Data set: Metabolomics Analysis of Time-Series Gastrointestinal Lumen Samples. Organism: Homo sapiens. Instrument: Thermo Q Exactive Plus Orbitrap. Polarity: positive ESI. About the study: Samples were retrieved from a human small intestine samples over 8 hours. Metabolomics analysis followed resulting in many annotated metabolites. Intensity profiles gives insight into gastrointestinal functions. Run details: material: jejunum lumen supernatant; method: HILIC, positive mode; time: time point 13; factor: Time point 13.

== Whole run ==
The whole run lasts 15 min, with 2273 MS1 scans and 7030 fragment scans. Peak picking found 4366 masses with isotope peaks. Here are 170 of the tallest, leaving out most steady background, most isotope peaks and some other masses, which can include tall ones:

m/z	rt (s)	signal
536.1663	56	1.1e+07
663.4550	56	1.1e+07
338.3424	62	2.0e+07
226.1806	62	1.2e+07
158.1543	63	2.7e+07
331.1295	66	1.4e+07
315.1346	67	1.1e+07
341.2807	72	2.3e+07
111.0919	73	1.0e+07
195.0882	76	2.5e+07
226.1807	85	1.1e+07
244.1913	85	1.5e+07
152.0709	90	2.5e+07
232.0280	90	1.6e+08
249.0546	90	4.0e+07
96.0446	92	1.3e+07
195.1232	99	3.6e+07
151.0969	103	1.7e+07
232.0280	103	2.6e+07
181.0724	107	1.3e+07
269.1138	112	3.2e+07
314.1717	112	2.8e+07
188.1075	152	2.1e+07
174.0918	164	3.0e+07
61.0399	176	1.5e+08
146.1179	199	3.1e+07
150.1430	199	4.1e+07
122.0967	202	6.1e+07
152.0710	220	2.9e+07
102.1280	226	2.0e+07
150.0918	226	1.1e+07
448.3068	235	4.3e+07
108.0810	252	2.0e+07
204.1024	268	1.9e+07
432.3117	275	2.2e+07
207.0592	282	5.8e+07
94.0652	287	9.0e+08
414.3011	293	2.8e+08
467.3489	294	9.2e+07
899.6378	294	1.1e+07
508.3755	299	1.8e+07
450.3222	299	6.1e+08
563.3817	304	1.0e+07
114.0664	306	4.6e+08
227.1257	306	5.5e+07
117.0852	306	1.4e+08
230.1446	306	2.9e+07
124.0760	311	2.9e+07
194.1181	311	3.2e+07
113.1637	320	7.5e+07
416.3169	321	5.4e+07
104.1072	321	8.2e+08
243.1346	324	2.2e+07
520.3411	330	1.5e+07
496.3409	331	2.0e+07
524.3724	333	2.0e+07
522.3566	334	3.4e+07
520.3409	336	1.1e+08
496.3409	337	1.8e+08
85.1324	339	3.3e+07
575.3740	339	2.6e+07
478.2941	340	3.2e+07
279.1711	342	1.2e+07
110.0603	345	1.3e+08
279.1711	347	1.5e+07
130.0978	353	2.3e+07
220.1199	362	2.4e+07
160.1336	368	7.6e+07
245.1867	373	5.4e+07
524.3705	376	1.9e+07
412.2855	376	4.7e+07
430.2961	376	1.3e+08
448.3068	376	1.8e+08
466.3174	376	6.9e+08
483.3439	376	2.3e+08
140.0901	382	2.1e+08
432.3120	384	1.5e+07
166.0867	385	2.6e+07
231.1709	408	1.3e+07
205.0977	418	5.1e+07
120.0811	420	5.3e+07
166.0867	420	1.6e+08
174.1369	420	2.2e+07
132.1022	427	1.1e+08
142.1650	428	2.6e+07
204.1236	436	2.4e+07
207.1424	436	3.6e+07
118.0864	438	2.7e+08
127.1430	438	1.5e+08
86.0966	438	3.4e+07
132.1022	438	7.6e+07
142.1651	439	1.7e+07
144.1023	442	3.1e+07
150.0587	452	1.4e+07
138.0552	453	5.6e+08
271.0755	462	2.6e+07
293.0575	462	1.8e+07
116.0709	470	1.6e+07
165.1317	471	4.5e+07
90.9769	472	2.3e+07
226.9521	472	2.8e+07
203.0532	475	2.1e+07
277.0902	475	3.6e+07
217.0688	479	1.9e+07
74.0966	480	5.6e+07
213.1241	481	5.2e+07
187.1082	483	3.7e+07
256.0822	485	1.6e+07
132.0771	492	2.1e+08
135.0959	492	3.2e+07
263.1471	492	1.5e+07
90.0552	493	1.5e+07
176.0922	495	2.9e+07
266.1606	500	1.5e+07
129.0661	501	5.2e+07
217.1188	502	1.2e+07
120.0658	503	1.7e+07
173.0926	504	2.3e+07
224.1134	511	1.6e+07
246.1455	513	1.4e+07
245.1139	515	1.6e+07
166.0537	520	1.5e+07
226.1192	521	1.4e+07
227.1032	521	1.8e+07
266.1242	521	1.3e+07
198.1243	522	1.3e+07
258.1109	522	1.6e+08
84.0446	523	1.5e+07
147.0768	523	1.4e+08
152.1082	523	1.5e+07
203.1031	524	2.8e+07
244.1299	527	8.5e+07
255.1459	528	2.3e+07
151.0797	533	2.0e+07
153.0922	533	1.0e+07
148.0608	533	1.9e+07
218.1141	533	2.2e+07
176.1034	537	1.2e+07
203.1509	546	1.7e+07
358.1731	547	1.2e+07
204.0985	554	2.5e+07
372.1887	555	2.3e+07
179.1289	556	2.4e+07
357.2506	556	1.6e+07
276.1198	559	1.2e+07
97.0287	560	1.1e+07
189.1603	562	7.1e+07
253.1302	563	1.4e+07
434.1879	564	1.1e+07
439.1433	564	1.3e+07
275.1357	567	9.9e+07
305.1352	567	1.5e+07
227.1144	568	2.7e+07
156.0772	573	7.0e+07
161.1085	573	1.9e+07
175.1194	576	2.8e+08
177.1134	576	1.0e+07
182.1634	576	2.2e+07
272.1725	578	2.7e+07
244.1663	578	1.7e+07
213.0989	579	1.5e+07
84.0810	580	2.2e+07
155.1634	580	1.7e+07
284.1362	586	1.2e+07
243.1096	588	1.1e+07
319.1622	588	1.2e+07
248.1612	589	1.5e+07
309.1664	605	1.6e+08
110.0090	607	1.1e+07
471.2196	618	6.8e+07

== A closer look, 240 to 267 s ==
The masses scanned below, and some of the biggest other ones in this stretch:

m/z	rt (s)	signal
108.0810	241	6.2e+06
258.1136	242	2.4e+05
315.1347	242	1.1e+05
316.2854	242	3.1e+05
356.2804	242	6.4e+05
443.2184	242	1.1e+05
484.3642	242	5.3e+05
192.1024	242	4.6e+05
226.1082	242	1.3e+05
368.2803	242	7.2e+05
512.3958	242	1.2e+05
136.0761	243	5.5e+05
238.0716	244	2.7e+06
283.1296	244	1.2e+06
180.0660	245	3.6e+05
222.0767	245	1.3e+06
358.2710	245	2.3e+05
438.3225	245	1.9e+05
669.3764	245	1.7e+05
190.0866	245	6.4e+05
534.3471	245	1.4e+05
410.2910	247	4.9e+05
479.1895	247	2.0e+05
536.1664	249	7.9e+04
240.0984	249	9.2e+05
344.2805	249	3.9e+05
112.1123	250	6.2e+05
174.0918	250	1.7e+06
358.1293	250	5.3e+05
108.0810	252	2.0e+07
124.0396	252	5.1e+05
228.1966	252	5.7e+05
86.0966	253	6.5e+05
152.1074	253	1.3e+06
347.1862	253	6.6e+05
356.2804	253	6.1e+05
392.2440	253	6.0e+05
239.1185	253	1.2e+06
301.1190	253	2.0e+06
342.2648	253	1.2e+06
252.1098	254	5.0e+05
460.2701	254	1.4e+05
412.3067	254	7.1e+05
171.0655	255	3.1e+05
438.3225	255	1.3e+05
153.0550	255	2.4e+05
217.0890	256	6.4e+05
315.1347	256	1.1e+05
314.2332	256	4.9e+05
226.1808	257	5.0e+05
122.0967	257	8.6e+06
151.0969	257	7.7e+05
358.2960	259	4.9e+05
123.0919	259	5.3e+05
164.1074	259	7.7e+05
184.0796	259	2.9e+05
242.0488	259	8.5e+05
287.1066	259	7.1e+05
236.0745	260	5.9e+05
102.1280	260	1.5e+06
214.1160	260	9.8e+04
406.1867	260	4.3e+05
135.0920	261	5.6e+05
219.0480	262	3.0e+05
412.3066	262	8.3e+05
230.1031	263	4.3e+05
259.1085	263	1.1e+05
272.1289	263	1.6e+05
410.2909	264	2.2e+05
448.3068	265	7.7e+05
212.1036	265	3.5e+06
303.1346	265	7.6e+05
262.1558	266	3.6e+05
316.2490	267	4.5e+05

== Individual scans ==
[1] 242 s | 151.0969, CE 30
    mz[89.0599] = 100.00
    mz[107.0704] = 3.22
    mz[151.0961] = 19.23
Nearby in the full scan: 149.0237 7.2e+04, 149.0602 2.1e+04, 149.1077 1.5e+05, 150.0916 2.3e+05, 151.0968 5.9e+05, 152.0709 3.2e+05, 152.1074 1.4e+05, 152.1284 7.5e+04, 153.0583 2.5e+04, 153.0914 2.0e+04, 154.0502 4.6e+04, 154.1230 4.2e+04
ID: C6H15O4+; most likely C6H14O4 as [M+H]+. No structure assigned.
Assigned peaks:
- 151.0961 C6H15O4+ (precursor)
- 89.0599 C4H9O2+ loss of C2H6O2
Structure candidates for C6H14O4 [M+H]+, most likely first:
- Triethylene glycol, OCCOCCOCCO: 41%
- none of these: 59%

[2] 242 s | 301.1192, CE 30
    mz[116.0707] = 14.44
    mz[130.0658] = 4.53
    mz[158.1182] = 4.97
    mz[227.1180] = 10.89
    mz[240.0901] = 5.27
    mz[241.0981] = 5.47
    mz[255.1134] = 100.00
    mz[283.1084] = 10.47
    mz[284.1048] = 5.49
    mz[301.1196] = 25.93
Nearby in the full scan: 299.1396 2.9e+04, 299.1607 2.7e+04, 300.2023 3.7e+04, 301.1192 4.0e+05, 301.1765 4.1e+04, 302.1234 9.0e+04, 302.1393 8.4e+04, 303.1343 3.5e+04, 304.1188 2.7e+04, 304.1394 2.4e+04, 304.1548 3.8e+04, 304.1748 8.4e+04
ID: C16H17N2O4+; most likely C16H16N2O4 as [M+H]+. No structure assigned.
Assigned peaks:
- 301.1196 C16H17N2O4+ (precursor)
- 283.1084 C16H15N2O3+ loss of H2O
- 255.1134 C15H15N2O2+ loss of CH2O2
- 241.0981 C14H13N2O2+ loss of C2H4O2
- 227.1180 C14H15N2O+ loss of C2H2O3
- 130.0658 C9H8N+ loss of C7H9NO4
- 116.0707 C5H10NO2+ loss of C11H7NO2
Structure candidates for C16H16N2O4 [M+H]+, most likely first:
- C=CC1=C(C)C(=CC2=C(C)C(=CCC(=O)O)C(=O)N2)NC1=O (in silico): 5%
- C=CC1=C(C)C(=O)NC1=CC1=C(C)C(=CCC(=O)O)C(=O)N1 (in silico): 5%
- none of these: 90%

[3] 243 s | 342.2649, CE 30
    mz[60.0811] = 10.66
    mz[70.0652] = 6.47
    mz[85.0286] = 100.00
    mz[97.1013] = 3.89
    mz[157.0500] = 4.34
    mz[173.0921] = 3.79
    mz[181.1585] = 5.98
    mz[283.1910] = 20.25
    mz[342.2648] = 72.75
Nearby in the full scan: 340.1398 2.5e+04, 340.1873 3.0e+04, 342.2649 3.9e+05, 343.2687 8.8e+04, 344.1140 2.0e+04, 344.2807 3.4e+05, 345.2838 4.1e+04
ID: CAR 12:1, C19H35NO4, [M+H]+; acylcarnitine by its class-specific fragments.
Assigned peaks:
- 342.2648 C19H36NO4+ (precursor)
- 283.1910 C16H27O4+ loss of C3H9N
- 181.1585 C12H21O+ loss of C7H15NO3
- 157.0500 C7H9O4+ loss of C12H27N
- 85.0286 C4H5O2+
- 70.0652 C4H8N+
- 60.0811 C3H10N+

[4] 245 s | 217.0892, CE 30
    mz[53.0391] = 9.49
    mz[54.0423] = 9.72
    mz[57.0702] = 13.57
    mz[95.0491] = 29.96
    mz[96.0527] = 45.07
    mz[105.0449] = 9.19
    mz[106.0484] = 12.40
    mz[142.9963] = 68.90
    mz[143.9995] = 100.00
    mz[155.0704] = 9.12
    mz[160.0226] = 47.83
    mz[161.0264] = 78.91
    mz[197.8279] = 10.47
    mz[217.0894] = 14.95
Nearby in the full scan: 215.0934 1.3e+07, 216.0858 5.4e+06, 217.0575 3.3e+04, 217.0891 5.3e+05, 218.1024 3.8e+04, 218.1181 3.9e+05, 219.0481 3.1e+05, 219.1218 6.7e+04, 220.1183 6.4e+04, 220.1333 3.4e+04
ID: Reads as magnesium adduct ion (MgC4H16N3O4Na+).

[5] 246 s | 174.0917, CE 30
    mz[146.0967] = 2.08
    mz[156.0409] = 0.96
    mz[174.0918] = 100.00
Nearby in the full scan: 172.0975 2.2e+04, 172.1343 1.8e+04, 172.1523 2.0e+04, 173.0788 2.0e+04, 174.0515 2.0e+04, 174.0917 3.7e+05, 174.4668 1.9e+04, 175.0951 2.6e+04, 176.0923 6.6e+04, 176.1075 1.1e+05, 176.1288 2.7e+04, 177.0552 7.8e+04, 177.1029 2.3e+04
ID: C11H12NO+; most likely C11H11NO as [M+H]+. No structure assigned.
Assigned peaks:
- 174.0918 C11H12NO+ (precursor)
- 146.0967 C10H12N+ loss of CO

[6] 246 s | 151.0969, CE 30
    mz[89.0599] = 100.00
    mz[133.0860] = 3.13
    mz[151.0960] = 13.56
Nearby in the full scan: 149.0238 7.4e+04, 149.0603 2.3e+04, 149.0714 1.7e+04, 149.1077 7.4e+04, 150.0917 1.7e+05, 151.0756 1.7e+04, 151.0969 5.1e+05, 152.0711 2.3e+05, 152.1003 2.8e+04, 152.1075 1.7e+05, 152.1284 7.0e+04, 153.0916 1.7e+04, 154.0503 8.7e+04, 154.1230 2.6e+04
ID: [M+H]+ of C6H14O4, probably Triethylene glycol, OCCOCCOCCO.
Assigned peaks:
- 151.0960 C6H15O4+ (precursor)
- 89.0599 C4H9O2+ from *CCOCCO
Structure candidates for C6H14O4 [M+H]+, most likely first:
- Triethylene glycol, OCCOCCOCCO: 81%
- none of these: 19%

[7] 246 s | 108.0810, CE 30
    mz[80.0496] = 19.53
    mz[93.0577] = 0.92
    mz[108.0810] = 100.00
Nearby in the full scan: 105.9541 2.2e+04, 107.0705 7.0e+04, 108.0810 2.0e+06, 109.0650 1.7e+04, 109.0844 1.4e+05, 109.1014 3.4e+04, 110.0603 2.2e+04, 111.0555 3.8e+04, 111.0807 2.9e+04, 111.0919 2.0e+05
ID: Composition C7H10N+; not identified further.
Assigned peaks:
- 108.0810 C7H10N+ (precursor)
- 80.0496 C5H6N+ loss of C2H4

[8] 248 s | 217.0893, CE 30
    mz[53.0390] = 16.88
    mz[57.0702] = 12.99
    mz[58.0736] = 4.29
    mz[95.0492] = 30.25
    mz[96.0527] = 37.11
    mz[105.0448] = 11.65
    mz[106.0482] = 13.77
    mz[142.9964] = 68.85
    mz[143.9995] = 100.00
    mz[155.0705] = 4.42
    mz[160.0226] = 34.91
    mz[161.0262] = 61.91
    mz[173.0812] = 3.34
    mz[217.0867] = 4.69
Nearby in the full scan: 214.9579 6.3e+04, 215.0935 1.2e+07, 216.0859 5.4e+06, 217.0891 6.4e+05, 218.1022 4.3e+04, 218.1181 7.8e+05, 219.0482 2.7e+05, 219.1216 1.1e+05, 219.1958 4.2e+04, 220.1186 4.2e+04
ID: Reads as magnesium adduct ion (MgC4H16N3O4Na+).

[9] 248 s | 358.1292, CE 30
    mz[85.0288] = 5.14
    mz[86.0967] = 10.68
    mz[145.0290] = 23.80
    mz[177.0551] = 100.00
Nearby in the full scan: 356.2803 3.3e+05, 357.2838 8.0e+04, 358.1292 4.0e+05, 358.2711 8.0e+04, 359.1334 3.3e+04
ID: [M+H]+ of C19H19NO6; best candidate, uncertain: COc1cc(C=CC(=O)NC(Cc2ccc(O)cc2)C(=O)O)ccc1O.
Assigned peaks:
- 177.0551 C10H9O3+ loss of C9H11NO3
- 145.0290 C9H5O2+
- 86.0967 C5H12N+
- 85.0288 C4H5O2+
Structure candidates for C19H19NO6 [M+H]+, most likely first:
- COc1cc(C=CC(=O)NC(Cc2ccc(O)cc2)C(=O)O)ccc1O: 54%
- none of these: 46%

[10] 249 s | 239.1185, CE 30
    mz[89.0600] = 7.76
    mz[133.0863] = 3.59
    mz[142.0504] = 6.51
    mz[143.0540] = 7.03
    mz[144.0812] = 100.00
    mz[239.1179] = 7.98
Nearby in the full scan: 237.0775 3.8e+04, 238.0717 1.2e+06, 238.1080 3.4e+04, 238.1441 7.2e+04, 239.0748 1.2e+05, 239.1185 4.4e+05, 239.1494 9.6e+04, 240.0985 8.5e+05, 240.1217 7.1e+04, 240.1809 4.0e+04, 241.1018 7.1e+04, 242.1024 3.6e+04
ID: Ion formula probably C15H15N2O+.
Assigned peaks:
- 239.1179 C15H15N2O+ (precursor)
- 144.0812 C10H10N+ loss of C5H5NO
Structure candidates for C15H14N2O [M+H]+, most likely first:
- O=c1ccccn1CCc1c[nH]c2ccccc12 (in silico): 11%
- 1-[2-(1H-indol-3-yl)ethyl]pyrrole-2-carbaldehyde, O=Cc1cccn1CCc1c[nH]c2ccccc12: 5%
- none of these: 84%

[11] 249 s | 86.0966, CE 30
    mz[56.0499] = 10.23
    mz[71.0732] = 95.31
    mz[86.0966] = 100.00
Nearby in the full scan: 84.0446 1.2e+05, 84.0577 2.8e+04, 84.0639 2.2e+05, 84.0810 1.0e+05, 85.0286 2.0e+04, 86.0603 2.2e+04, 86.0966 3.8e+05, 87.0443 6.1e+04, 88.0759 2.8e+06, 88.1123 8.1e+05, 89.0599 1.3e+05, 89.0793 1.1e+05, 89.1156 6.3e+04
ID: Composition C5H12N+; not identified further. This scan alone may not settle the call.
Assigned peaks:
- 86.0966 C5H12N+ (precursor)
- 56.0499 C3H6N+ loss of C2H6
Structure candidates, most likely first:
- n,n,n-trimethylethenaminium, C=C[N+](C)(C)C as [M]+: 29%
- 1-(dimethylamino)propan-2-ol, CC(O)CN(C)C as [M+H-H2O]+: 5%
- diethyl(methanidylidene)azanium, [CH-]=[N+](CC)CC as [M+H]+: 5%
- none of these: 61%

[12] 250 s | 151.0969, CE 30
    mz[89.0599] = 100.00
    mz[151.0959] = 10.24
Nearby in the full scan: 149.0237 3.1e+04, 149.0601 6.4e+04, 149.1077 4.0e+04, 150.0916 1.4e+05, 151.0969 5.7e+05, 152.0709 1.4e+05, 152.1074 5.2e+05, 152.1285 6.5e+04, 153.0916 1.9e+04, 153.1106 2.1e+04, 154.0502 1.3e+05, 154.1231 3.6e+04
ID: [M+H]+ of C6H14O4, probably Triethylene glycol, OCCOCCOCCO. Class: Organooxygen compounds.
Assigned peaks:
- 151.0959 C6H15O4+ (precursor)
- 89.0599 C4H9O2+ from *CCOCCO
Structure candidates for C6H14O4 [M+H]+, most likely first:
- Triethylene glycol, OCCOCCOCCO: 81%
- none of these: 19%

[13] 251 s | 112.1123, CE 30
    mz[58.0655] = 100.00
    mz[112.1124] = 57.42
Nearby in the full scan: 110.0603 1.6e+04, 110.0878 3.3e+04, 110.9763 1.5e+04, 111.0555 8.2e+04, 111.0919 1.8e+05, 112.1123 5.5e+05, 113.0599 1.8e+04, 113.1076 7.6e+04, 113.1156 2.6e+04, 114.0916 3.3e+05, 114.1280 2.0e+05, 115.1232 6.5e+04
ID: Composition C7H14N+; not identified further.
Assigned peaks:
- 112.1124 C7H14N+ (precursor)
- 58.0655 C3H8N+ loss of C4H6
Structure candidates for C7H14N [M]+, most likely first:
- 1,1-dimethyl-3,6-dihydro-2H-pyridin-1-ium, C[N+]1(C)CC=CCC1: 41%
- C=CC1CC[N+]1(C)C (in silico): 3%
- none of these: 56%

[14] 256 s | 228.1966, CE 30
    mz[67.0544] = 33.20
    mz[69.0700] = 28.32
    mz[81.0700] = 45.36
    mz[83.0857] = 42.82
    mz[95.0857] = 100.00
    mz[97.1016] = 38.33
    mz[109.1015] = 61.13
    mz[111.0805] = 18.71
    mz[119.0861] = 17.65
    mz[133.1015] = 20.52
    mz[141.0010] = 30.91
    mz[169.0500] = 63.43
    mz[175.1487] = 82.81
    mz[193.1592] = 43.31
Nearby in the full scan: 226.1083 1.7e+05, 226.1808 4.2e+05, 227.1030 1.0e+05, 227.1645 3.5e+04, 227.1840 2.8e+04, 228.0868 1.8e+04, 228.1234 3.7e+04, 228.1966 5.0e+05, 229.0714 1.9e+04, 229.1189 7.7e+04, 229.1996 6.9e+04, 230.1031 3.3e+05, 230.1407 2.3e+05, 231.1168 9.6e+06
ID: Composition C13H26NO2+; not identified further.
Assigned peaks:
- 193.1592 C13H21O+ loss of H2O + NH3
- 175.1487 C13H19+ loss of 2 H2O + NH3
- 133.1015 C10H13+
- 119.0861 C9H11+
- 111.0805 C7H11O+ loss of C6H15NO
- 109.1015 C8H13+ loss of C5H13NO2
- 97.1016 C7H13+ loss of C6H13NO2
- 95.0857 C7H11+ loss of C6H15NO2
- 83.0857 C6H11+ loss of C7H15NO2
- 81.0700 C6H9+ loss of C7H17NO2
- 69.0700 C5H9+ loss of C8H17NO2
- 67.0544 C5H7+ loss of C8H19NO2

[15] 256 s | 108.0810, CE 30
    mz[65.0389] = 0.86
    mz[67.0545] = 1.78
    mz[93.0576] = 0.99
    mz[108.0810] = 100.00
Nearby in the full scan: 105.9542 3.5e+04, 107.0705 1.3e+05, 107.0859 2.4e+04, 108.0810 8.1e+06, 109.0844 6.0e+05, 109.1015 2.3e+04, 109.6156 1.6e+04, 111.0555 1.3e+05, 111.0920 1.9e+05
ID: Composition C7H10N+; not identified further.
Assigned peaks:
- 108.0810 C7H10N+ (precursor)
- 93.0576 C6H7N+•
- 67.0545 C5H7+ loss of C2H3N
- 65.0389 C5H5+ loss of C2H5N

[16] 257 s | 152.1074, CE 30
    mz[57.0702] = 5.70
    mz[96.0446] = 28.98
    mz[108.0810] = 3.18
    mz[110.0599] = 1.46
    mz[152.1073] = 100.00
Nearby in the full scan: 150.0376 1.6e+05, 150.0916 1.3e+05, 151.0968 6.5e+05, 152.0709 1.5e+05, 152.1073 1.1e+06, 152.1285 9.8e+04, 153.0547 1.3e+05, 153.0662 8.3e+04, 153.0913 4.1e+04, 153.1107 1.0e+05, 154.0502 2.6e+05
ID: Composition C9H14NO+; not identified further.
Assigned peaks:
- 152.1073 C9H14NO+ (precursor)
- 110.0599 C6H8NO+ loss of C3H6
- 108.0810 C7H10N+ loss of C2H4O
- 96.0446 C5H6NO+ loss of C4H8
- 57.0702 C4H9+ loss of C5H5NO

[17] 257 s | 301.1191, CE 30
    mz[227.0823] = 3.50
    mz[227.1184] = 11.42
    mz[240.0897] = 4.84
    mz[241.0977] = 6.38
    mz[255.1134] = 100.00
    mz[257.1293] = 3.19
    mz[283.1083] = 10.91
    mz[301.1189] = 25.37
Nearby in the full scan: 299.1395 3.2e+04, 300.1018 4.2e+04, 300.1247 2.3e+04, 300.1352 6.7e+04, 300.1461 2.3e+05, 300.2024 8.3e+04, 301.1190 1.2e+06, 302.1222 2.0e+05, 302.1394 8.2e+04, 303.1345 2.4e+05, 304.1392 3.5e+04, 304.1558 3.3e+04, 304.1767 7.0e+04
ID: C16H17N2O4+; most likely C16H16N2O4 as [M+H]+. No structure assigned.
Assigned peaks:
- 301.1189 C16H17N2O4+ (precursor)
- 283.1083 C16H15N2O3+ loss of H2O
- 255.1134 C15H15N2O2+ loss of CH2O2
- 241.0977 C14H13N2O2+ loss of C2H4O2
- 227.1184 C14H15N2O+ loss of C2H2O3
Structure candidates for C16H16N2O4 [M+H]+, most likely first:
- C=CC1=C(C)C(=CC2=C(C)C(=CCC(=O)O)C(=O)N2)NC1=O (in silico): 5%
- C=CC1=C(C)C(=O)NC1=CC1=C(C)C(=CCC(=O)O)C(=O)N1 (in silico): 5%
- none of these: 90%

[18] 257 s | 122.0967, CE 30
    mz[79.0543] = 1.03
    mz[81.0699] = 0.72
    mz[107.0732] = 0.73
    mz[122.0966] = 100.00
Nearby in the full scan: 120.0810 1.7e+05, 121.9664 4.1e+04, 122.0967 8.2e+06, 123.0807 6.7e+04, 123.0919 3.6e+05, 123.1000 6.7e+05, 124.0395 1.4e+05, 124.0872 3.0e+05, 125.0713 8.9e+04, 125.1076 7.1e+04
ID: Composition C8H12N+; not identified further.
Assigned peaks:
- 122.0966 C8H12N+ (precursor)
- 107.0732 C7H9N+•
- 81.0699 C6H9+ loss of C2H3N
- 79.0543 C6H7+ loss of C2H5N

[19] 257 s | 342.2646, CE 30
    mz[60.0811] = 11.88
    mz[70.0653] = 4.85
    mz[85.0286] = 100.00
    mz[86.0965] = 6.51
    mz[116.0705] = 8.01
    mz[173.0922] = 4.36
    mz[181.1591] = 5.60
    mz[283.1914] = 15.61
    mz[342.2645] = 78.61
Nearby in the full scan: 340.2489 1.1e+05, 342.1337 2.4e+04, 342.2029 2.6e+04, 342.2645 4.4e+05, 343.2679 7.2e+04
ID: [M+H]+ of CAR 12:1, C19H35NO4 (rule-based lipid annotation).
Assigned peaks:
- 342.2645 C19H36NO4+ (precursor)
- 283.1914 C16H27O4+ loss of C3H9N
- 181.1591 C12H21O+ loss of C7H15NO3
- 116.0705 C5H10NO2+
- 86.0965 C5H12N+
- 85.0286 C4H5O2+
- 70.0653 C4H8N+
- 60.0811 C3H10N+

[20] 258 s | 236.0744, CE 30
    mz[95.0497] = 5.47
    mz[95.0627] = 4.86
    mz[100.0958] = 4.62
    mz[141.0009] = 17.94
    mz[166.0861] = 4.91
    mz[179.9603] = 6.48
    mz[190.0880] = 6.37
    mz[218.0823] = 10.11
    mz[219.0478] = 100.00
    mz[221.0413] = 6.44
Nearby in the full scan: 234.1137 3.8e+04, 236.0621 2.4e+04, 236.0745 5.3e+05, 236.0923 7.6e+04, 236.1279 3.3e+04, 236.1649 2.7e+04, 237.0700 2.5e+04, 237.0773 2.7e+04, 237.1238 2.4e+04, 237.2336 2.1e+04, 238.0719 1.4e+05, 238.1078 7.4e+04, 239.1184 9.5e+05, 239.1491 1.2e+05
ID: C12H10O2S, seen as [M+NH4]+; assigned to Diphenylsulfone, O=S(=O)(c1ccccc1)c1ccccc1. Class: Benzene and substituted derivatives.
Assigned peaks:
- 219.0478 C12H11O2S+ loss of NH3
- 166.0861 C9H12NO2+ loss of C3H2S
- 141.0009 C6H5O2S+ from *S(=O)(=O)c1ccccc1
- 95.0497 C6H7O+ loss of C6H7NOS
Structure candidates for C12H10O2S [M+NH4]+, most likely first:
- Diphenylsulfone, O=S(=O)(c1ccccc1)c1ccccc1: 93%
- none of these: 7%

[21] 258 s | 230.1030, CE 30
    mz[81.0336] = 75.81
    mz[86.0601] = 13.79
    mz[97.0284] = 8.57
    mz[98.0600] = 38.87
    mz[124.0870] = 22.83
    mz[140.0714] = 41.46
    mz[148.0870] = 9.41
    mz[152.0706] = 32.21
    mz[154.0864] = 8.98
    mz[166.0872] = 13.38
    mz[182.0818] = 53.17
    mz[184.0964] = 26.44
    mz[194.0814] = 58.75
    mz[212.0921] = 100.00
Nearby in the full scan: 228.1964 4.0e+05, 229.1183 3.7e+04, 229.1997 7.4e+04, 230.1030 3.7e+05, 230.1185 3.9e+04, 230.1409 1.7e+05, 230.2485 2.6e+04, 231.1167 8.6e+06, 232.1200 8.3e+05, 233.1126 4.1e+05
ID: Ion formula probably C10H16NO5+.
Assigned peaks:
- 212.0921 C10H14NO4+ loss of H2O
- 194.0814 C10H12NO3+ loss of 2 H2O
- 184.0964 C9H14NO3+ loss of CH2O2
- 182.0818 C9H12NO3+ loss of CH4O2
- 166.0872 C9H12NO2+ loss of CH2O2 + H2O
- 154.0864 C8H12NO2+ loss of C2H4O3
- 152.0706 C8H10NO2+ loss of C2H6O3
- 140.0714 C7H10NO2+ loss of C3H6O3
- 98.0600 C5H8NO+ loss of C5H8O4
- 97.0284 C5H5O2+ loss of C5H11NO3
- 86.0601 C4H8NO+ loss of C6H8O4
- 81.0336 C5H5O+ loss of C5H11NO4
Structure candidates for C10H17NO6 [M+H-H2O]+, most likely first:
- C=CC(=O)N(C)C1C(O)OC(CO)C(O)C1O: 10%
- CC(=O)N(C(C)=O)C1COC(CO)C(O)C1O (in silico): 5%
- none of these: 85%

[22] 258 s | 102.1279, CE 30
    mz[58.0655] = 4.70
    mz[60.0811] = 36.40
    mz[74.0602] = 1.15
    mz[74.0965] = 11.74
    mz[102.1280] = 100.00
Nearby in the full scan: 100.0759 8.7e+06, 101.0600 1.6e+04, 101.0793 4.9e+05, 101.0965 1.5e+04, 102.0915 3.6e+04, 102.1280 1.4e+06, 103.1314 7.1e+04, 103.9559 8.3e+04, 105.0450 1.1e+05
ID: Composition C6H16N+; not identified further.
Assigned peaks:
- 102.1280 C6H16N+ (precursor)
- 74.0965 C4H12N+ loss of C2H4
- 60.0811 C3H10N+ loss of C3H6
- 58.0655 C3H8N+ loss of C3H8

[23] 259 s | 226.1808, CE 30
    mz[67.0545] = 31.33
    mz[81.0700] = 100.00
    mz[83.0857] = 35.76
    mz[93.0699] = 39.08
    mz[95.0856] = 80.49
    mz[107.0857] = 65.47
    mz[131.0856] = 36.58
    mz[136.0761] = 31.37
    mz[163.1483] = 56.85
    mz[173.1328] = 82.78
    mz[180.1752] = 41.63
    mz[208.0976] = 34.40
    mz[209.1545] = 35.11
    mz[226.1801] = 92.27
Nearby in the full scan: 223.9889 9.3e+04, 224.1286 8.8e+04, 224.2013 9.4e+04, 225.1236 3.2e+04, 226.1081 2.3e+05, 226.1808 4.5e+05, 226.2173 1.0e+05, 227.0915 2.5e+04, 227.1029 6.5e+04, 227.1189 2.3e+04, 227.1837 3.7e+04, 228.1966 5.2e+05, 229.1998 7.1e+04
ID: Composition C13H24NO2+; not identified further.
Assigned peaks:
- 226.1801 C13H24NO2+ (precursor)
- 209.1545 C13H21O2+ loss of NH3
- 180.1752 C12H22N+ loss of CH2O2
- 173.1328 C13H17+ loss of 2 H2O + NH3
- 163.1483 C12H19+ loss of CH5NO2
- 131.0856 C10H11+
- 107.0857 C8H11+ loss of C5H13NO2
- 95.0856 C7H11+ loss of C6H13NO2
- 93.0699 C7H9+ loss of C6H15NO2
- 83.0857 C6H11+ loss of C7H13NO2
- 81.0700 C6H9+ loss of C7H15NO2
- 67.0545 C5H7+ loss of C8H17NO2

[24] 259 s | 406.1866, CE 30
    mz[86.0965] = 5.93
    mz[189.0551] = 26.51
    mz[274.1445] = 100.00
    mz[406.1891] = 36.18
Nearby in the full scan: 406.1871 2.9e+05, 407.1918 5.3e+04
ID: C21H28NO7+; most likely C21H27NO7 as [M+H]+. No structure assigned.
Assigned peaks:
- 406.1891 C21H28NO7+ (precursor)
- 274.1445 C16H20NO3+ loss of C5H8O4
- 189.0551 C11H9O3+
- 86.0965 C5H12N+
Structure candidates for C21H27NO7 [M+H]+, most likely first:
- O=C(C=CC=Cc1ccc(OC2OCC(O)C(O)C2O)c(O)c1)N1CCCCC1 (in silico): 9%
- O=C(C=CC=Cc1ccc(O)c(OC2OCC(O)C(O)C2O)c1)N1CCCCC1 (in silico): 8%
- none of these: 83%

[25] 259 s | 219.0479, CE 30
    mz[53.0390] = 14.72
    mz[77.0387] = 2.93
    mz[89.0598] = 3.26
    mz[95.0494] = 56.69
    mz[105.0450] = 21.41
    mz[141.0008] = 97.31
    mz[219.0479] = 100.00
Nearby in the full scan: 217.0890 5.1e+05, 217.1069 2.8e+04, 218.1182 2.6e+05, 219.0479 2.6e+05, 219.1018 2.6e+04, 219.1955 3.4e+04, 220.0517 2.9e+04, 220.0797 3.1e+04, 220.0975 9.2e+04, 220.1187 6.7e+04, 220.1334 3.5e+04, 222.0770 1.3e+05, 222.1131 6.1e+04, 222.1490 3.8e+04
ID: C12H11O2S+; most likely C12H10O2S as [M+H]+. No structure assigned.
Assigned peaks:
- 219.0479 C12H11O2S+ (precursor)
- 141.0008 C6H5O2S+ loss of C6H6
- 95.0494 C6H7O+ loss of C6H4OS
- 53.0390 C4H5+ loss of C8H6O2S
Structure candidates for C12H10O2S [M+H]+, most likely first:
- Diphenylsulfone, O=S(=O)(c1ccccc1)c1ccccc1: 45%
- none of these: 55%

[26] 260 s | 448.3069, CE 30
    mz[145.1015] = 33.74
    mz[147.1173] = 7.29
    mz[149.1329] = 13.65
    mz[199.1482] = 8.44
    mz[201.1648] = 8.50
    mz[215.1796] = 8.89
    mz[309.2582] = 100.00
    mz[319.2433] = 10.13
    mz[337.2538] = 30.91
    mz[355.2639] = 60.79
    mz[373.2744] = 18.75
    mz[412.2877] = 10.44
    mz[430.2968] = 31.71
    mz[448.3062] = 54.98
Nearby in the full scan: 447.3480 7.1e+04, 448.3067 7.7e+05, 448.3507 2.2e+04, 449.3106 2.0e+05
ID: Composition C26H42NO5+; not identified further.
Assigned peaks:
- 448.3062 C26H42NO5+ (precursor)
- 430.2968 C26H40NO4+ loss of H2O
- 373.2744 C24H37O3+ loss of C2H5NO2
- 355.2639 C24H35O2+ loss of C2H7NO3
- 337.2538 C24H33O+
- 319.2433 C24H31+
- 309.2582 C23H33+ loss of C3H9NO5
- 215.1796 C16H23+
- 201.1648 C15H21+
- 199.1482 C15H19+
- 149.1329 C11H17+
- 147.1173 C11H15+
- 145.1015 C11H13+

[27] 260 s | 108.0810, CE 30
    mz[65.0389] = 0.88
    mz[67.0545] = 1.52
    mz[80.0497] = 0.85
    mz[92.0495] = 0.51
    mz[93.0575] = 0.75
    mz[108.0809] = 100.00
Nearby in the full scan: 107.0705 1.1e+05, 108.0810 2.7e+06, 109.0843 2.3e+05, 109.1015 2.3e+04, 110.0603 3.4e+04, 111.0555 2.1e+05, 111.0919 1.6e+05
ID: Composition C7H10N+; not identified further. Class: Pyridines and derivatives.
Assigned peaks:
- 108.0809 C7H10N+ (precursor)
- 93.0575 C6H7N+•
- 92.0495 C6H6N+ loss of CH4
- 80.0497 C5H6N+ loss of C2H4
- 67.0545 C5H7+ loss of C2H3N
- 65.0389 C5H5+ loss of C2H5N

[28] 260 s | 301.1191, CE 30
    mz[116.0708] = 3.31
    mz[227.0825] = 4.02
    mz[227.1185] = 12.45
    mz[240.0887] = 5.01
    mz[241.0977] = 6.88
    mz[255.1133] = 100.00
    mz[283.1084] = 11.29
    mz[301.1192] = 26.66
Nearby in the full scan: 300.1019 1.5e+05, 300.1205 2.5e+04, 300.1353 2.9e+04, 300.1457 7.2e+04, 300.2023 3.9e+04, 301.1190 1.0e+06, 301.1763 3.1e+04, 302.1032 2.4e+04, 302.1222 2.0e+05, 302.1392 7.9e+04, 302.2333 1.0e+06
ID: C16H17N2O4+; most likely C16H16N2O4 as [M+H]+. No structure assigned.
Assigned peaks:
- 301.1192 C16H17N2O4+ (precursor)
- 283.1084 C16H15N2O3+ loss of H2O
- 255.1133 C15H15N2O2+ loss of CH2O2
- 241.0977 C14H13N2O2+ loss of C2H4O2
- 227.1185 C14H15N2O+ loss of C2H2O3
- 227.0825 C13H11N2O2+ loss of C3H6O2
Structure candidates for C16H16N2O4 [M+H]+, most likely first:
- C=CC1=C(C)C(=CC2=C(C)C(=CCC(=O)O)C(=O)N2)NC1=O (in silico): 5%
- C=CC1=C(C)C(=O)NC1=CC1=C(C)C(=CCC(=O)O)C(=O)N1 (in silico): 5%
- none of these: 90%

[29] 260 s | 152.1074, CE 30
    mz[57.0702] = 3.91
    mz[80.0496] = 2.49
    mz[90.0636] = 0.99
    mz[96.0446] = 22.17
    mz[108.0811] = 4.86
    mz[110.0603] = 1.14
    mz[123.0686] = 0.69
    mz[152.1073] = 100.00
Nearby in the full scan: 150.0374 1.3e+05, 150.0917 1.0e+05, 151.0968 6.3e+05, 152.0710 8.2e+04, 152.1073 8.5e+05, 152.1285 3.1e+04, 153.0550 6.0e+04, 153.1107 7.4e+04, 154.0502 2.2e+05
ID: Composition C9H14NO+; not identified further.
Assigned peaks:
- 152.1073 C9H14NO+ (precursor)
- 110.0603 C6H8NO+ loss of C3H6
- 108.0811 C7H10N+ loss of C2H4O
- 96.0446 C5H6NO+ loss of C4H8
- 80.0496 C5H6N+ loss of C4H8O
- 57.0702 C4H9+ loss of C5H5NO

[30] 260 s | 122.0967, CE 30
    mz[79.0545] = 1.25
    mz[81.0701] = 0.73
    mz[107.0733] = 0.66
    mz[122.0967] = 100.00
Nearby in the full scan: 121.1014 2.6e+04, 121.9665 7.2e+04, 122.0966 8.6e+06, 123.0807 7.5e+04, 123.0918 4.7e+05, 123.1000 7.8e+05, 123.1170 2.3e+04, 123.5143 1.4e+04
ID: Composition C8H12N+; not identified further.
Assigned peaks:
- 122.0967 C8H12N+ (precursor)
- 107.0733 C7H9N+•
- 81.0701 C6H9+ loss of C2H3N
- 79.0545 C6H7+ loss of C2H5N

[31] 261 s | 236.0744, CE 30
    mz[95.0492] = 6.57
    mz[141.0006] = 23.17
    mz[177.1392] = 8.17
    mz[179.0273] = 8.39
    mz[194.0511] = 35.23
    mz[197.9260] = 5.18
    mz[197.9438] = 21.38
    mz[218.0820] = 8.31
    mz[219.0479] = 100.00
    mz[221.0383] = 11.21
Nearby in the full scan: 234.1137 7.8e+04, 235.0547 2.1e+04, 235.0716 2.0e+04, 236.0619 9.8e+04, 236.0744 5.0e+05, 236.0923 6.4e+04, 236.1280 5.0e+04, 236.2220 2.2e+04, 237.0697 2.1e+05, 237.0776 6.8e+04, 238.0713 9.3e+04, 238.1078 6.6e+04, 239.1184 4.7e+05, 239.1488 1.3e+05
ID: C12H10O2S, seen as [M+NH4]+; assigned to Diphenylsulfone, O=S(=O)(c1ccccc1)c1ccccc1.
Assigned peaks:
- 219.0479 C12H11O2S+ loss of NH3
- 141.0006 C6H5O2S+ from *S(=O)(=O)c1ccccc1
- 95.0492 C6H7O+ loss of C6H7NOS
Structure candidates for C12H10O2S [M+NH4]+, most likely first:
- Diphenylsulfone, O=S(=O)(c1ccccc1)c1ccccc1: 95%
- none of these: 5%

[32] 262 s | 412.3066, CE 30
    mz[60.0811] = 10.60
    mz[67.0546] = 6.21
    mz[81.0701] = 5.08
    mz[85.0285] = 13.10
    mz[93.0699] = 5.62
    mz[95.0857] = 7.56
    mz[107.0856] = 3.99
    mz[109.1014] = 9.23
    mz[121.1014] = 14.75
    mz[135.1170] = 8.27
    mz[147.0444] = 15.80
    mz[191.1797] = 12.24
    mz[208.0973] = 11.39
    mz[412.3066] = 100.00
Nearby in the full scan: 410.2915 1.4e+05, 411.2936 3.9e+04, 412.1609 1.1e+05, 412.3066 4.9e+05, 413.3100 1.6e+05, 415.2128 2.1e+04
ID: CAR 16:2;O, C23H41NO5, [M+H]+; acylcarnitine by its class-specific fragments.
Assigned peaks:
- 412.3066 C23H42NO5+ (precursor)
- 208.0973 C11H14NO3+
- 191.1797 C14H23+
- 147.0444 C9H7O2+
- 135.1170 C10H15+
- 121.1014 C9H13+
- 109.1014 C8H13+
- 107.0856 C8H11+
- 95.0857 C7H11+
- 93.0699 C7H9+
- 85.0285 C4H5O2+
- 81.0701 C6H9+
- 67.0546 C5H7+
- 60.0811 C3H10N+

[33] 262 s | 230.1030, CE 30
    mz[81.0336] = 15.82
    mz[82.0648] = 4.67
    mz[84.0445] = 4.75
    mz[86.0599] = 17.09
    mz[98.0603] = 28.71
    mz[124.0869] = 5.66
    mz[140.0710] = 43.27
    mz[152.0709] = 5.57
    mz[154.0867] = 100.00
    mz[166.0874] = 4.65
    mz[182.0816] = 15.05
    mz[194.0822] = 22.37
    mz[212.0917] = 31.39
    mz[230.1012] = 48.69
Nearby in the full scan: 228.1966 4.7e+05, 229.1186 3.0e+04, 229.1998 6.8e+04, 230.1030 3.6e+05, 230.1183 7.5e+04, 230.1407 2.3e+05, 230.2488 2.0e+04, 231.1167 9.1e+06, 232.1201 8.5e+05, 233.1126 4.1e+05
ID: Composition C10H16NO5+; not identified further.
Assigned peaks:
- 230.1012 C10H16NO5+ (precursor)
- 212.0917 C10H14NO4+ loss of H2O
- 194.0822 C10H12NO3+ loss of 2 H2O
- 182.0816 C9H12NO3+ loss of CH4O2
- 166.0874 C9H12NO2+ loss of CH2O2 + H2O
- 154.0867 C8H12NO2+ loss of C2H4O3
- 152.0709 C8H10NO2+ loss of C2H6O3
- 140.0710 C7H10NO2+ loss of C3H6O3
- 98.0603 C5H8NO+ loss of C5H8O4
- 86.0599 C4H8NO+ loss of C6H8O4
- 84.0445 C4H6NO+ loss of C6H10O4
- 82.0648 C5H8N+ loss of C5H8O5
- 81.0336 C5H5O+ loss of C5H11NO4

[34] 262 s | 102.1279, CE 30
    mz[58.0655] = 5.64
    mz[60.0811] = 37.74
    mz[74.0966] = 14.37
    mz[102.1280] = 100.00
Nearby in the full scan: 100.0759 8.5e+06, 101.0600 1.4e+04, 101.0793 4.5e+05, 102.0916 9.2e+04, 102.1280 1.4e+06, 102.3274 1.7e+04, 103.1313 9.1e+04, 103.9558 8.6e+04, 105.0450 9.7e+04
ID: Composition C6H16N+; not identified further. Class: Organonitrogen compounds.
Assigned peaks:
- 102.1280 C6H16N+ (precursor)
- 74.0966 C4H12N+ loss of C2H4
- 60.0811 C3H10N+ loss of C3H6
- 58.0655 C3H8N+ loss of C3H8

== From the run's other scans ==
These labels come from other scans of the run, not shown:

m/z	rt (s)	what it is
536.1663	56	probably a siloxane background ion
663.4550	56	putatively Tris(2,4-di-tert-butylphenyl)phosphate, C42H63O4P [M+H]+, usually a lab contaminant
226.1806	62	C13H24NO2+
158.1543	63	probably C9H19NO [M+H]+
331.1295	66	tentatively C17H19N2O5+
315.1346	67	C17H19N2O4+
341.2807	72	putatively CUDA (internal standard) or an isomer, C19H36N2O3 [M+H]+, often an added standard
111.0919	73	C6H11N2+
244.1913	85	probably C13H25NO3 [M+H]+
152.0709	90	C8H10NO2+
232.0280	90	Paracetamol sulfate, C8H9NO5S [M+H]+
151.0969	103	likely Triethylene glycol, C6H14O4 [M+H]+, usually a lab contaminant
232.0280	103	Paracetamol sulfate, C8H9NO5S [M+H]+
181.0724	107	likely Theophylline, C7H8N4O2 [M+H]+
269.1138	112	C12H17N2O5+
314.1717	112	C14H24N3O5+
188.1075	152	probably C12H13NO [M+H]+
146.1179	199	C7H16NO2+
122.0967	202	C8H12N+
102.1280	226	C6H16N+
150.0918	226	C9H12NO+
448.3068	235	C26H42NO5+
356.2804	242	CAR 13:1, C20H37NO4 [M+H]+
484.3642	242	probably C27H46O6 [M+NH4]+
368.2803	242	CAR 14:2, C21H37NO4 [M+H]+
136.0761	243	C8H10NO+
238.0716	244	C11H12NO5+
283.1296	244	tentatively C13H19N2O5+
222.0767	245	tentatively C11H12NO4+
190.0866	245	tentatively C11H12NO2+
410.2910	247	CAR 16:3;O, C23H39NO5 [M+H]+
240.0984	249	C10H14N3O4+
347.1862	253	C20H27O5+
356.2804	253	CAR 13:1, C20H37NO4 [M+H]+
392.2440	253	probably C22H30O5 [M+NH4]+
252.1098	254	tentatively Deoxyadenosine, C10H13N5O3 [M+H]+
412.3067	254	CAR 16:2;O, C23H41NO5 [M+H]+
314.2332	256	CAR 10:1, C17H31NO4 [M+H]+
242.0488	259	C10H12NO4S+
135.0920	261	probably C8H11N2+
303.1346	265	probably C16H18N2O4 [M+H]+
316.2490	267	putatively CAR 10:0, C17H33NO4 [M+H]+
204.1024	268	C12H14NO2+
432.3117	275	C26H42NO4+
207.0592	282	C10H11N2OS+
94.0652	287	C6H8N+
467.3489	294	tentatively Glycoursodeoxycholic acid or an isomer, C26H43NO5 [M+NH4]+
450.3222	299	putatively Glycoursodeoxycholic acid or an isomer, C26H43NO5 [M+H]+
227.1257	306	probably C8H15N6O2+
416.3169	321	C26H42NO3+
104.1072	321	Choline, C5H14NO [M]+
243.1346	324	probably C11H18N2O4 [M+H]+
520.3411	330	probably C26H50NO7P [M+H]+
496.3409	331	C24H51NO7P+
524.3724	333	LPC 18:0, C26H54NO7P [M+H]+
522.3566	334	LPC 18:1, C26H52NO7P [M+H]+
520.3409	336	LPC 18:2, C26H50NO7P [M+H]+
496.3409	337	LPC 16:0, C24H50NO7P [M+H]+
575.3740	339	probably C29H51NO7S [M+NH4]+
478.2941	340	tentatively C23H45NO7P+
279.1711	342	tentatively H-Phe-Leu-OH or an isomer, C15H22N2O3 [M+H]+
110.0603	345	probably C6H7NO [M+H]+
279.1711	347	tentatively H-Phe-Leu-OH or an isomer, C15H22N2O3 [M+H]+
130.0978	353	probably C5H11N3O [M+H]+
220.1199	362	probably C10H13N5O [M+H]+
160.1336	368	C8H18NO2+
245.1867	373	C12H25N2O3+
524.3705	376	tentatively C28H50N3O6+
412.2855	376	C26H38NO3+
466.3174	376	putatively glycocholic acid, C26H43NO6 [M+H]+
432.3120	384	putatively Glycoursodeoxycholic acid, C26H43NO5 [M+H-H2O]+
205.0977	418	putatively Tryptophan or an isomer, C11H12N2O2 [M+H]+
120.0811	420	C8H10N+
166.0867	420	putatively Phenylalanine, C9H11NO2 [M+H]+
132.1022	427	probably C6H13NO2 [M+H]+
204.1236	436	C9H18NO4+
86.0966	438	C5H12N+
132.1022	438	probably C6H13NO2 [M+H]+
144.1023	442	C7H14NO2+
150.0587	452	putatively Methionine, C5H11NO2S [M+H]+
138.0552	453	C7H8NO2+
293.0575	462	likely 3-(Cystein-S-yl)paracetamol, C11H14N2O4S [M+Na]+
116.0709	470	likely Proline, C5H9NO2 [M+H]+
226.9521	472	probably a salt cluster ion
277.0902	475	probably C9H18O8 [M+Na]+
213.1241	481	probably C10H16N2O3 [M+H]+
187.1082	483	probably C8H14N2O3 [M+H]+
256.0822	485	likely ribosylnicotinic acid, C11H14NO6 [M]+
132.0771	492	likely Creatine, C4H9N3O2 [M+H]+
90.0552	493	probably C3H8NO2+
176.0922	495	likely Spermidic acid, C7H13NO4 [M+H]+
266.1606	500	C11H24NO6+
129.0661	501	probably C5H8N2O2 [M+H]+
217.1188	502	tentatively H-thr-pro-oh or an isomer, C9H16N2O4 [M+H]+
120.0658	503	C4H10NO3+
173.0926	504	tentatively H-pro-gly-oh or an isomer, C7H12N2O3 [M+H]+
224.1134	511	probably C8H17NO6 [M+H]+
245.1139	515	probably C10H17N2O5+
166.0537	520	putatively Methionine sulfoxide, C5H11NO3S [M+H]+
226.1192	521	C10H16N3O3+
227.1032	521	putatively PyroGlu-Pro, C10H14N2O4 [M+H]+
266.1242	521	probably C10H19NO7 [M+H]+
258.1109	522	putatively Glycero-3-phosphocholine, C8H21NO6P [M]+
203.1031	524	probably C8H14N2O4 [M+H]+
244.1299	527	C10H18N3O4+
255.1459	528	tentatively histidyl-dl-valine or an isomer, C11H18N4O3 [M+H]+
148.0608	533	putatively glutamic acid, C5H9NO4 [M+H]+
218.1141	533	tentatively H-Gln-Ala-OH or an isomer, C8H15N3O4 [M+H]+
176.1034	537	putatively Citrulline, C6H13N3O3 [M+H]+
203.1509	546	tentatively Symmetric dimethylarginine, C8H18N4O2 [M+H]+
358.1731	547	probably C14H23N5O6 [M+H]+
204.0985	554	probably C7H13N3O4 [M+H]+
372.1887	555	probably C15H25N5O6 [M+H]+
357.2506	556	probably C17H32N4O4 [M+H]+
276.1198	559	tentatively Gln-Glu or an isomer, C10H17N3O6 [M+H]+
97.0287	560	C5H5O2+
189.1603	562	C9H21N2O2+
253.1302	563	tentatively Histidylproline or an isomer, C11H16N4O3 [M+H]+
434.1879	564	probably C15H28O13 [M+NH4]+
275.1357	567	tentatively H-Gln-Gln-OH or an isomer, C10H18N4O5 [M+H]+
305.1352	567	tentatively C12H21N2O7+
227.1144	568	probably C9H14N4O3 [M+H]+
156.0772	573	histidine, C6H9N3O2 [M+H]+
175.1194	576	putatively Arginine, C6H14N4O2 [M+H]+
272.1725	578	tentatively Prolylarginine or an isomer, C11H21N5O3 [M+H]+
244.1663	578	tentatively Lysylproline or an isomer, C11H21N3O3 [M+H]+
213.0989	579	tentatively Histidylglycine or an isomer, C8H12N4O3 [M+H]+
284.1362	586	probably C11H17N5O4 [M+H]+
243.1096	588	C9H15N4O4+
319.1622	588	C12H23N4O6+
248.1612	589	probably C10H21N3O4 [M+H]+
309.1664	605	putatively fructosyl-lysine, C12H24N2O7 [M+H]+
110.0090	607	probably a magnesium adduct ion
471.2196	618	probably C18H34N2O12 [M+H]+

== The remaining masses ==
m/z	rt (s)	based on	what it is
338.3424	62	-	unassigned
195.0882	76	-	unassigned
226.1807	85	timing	probably [M+H-H2O]+ of the molecule that gives 244.1913 (C13H25NO3)
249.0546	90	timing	probably [M+NH4]+ of the molecule that gives 232.0280 (Paracetamol sulfate)
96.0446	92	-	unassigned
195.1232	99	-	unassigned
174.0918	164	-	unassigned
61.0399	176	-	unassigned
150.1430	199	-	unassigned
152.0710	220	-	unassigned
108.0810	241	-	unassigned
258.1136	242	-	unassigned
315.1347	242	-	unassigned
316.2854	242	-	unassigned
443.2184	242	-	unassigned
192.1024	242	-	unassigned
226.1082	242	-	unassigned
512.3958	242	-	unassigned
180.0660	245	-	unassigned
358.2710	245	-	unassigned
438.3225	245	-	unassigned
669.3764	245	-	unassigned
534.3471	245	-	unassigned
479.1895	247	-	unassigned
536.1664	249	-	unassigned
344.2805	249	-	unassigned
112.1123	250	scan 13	C7H14N+
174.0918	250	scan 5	probably C11H11NO [M+H]+
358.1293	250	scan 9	tentatively COc1cc(C=CC(=O)NC(Cc2ccc(O)cc2)C(=O)O)ccc1O, C19H19NO6 [M+H]+
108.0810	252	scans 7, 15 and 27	C7H10N+
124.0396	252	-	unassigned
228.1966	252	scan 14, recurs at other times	C13H26NO2+ (perhaps background, or a peak's tail)
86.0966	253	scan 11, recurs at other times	probably C5H12N+ (perhaps background, or a peak's tail)
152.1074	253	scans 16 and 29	C9H14NO+
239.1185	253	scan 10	tentatively C15H15N2O+
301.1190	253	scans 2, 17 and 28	probably C16H16N2O4 [M+H]+
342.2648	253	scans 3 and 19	CAR 12:1, C19H35NO4 [M+H]+
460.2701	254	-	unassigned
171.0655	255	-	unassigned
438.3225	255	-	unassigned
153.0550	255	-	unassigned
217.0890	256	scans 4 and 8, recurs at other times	probably a magnesium adduct ion (perhaps background, or a peak's tail)
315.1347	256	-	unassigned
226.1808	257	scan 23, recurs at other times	C13H24NO2+ (perhaps background, or a peak's tail)
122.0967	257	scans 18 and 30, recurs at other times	C8H12N+ (perhaps background, or a peak's tail)
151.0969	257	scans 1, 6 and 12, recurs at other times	likely Triethylene glycol, C6H14O4 [M+H]+, usually a lab contaminant (perhaps background, or a peak's tail)
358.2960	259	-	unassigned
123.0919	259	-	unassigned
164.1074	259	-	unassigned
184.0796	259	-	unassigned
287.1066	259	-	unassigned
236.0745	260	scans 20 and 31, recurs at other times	Diphenylsulfone, C12H10O2S [M+NH4]+, usually a lab contaminant (perhaps background, or a peak's tail)
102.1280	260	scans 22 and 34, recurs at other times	C6H16N+ (perhaps background, or a peak's tail)
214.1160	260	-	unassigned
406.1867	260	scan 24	probably C21H27NO7 [M+H]+
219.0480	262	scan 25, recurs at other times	probably C12H10O2S [M+H]+ (perhaps background, or a peak's tail)
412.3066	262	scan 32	CAR 16:2;O, C23H41NO5 [M+H]+
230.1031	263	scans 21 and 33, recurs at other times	tentatively C10H16NO5+ (perhaps background, or a peak's tail)
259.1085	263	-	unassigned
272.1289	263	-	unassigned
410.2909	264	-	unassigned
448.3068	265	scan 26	C26H42NO5+
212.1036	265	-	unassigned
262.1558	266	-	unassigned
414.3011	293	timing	probably [M+H-2H2O]+ of the molecule that gives 467.3489 (tentatively Glycoursodeoxycholic acid or an isomer)
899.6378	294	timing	probably [2M+H]+ of the molecule that gives 467.3489 (tentatively Glycoursodeoxycholic acid or an isomer)
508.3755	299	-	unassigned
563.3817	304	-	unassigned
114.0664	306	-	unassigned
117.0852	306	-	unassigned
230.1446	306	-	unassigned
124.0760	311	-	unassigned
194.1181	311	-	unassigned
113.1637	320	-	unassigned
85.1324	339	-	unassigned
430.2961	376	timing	probably [M+H-2H2O]+ of the molecule that gives 466.3174 (putatively glycocholic acid)
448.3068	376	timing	probably [M+H-H2O]+ of the molecule that gives 466.3174 (putatively glycocholic acid)
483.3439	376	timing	probably [M+NH4]+ of the molecule that gives 466.3174 (putatively glycocholic acid)
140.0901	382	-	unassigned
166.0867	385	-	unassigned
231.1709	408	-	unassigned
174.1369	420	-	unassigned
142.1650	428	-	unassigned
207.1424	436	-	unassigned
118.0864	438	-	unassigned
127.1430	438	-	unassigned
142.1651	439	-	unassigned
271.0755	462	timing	probably [M+H]+ of the molecule that gives 293.0575 (likely 3-(Cystein-S-yl)paracetamol)
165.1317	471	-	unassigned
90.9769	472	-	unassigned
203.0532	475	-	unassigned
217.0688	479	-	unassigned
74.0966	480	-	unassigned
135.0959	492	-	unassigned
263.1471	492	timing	probably [2M+H]+ of the molecule that gives 132.0771 (likely Creatine)
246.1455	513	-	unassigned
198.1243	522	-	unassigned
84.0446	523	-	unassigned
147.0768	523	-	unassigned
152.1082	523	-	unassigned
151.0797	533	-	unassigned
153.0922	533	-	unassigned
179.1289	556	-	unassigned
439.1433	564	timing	probably [M+Na]+ of the molecule that gives 434.1879 (C15H28O13)
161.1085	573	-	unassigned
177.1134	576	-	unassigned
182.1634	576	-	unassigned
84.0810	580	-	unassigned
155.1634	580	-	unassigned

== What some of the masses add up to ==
- At 85 s, 2 masses probably come from one molecule, C13H25NO3: 244.1913 [M+H]+ and 226.1807 [M+H-H2O]+.
- At 90 s, 2 masses probably come from one molecule, Paracetamol sulfate (C8H9NO5S): 232.0280 [M+H]+ and 249.0546 [M+NH4]+.
- At 294 s, 3 masses probably come from one molecule, tentatively Glycoursodeoxycholic acid or an isomer (C26H43NO5): 467.3489 [M+NH4]+, 414.3011 [M+H-2H2O]+ and 899.6378 [2M+H]+.
- At 376 s, 4 masses probably come from one molecule, putatively glycocholic acid (C26H43NO6): 466.3174 [M+H]+, 483.3439 [M+NH4]+, 448.3068 [M+H-H2O]+ and 430.2961 [M+H-2H2O]+.
- At 462 s, 2 masses probably come from one molecule, likely 3-(Cystein-S-yl)paracetamol (C11H14N2O4S): 293.0575 [M+Na]+ and 271.0755 [M+H]+.
- At 492 s, 2 masses probably come from one molecule, likely Creatine (C4H9N3O2): 132.0771 [M+H]+ and 263.1471 [2M+H]+.
- At 564 s, 2 masses probably come from one molecule, C15H28O13: 434.1879 [M+NH4]+ and 439.1433 [M+Na]+.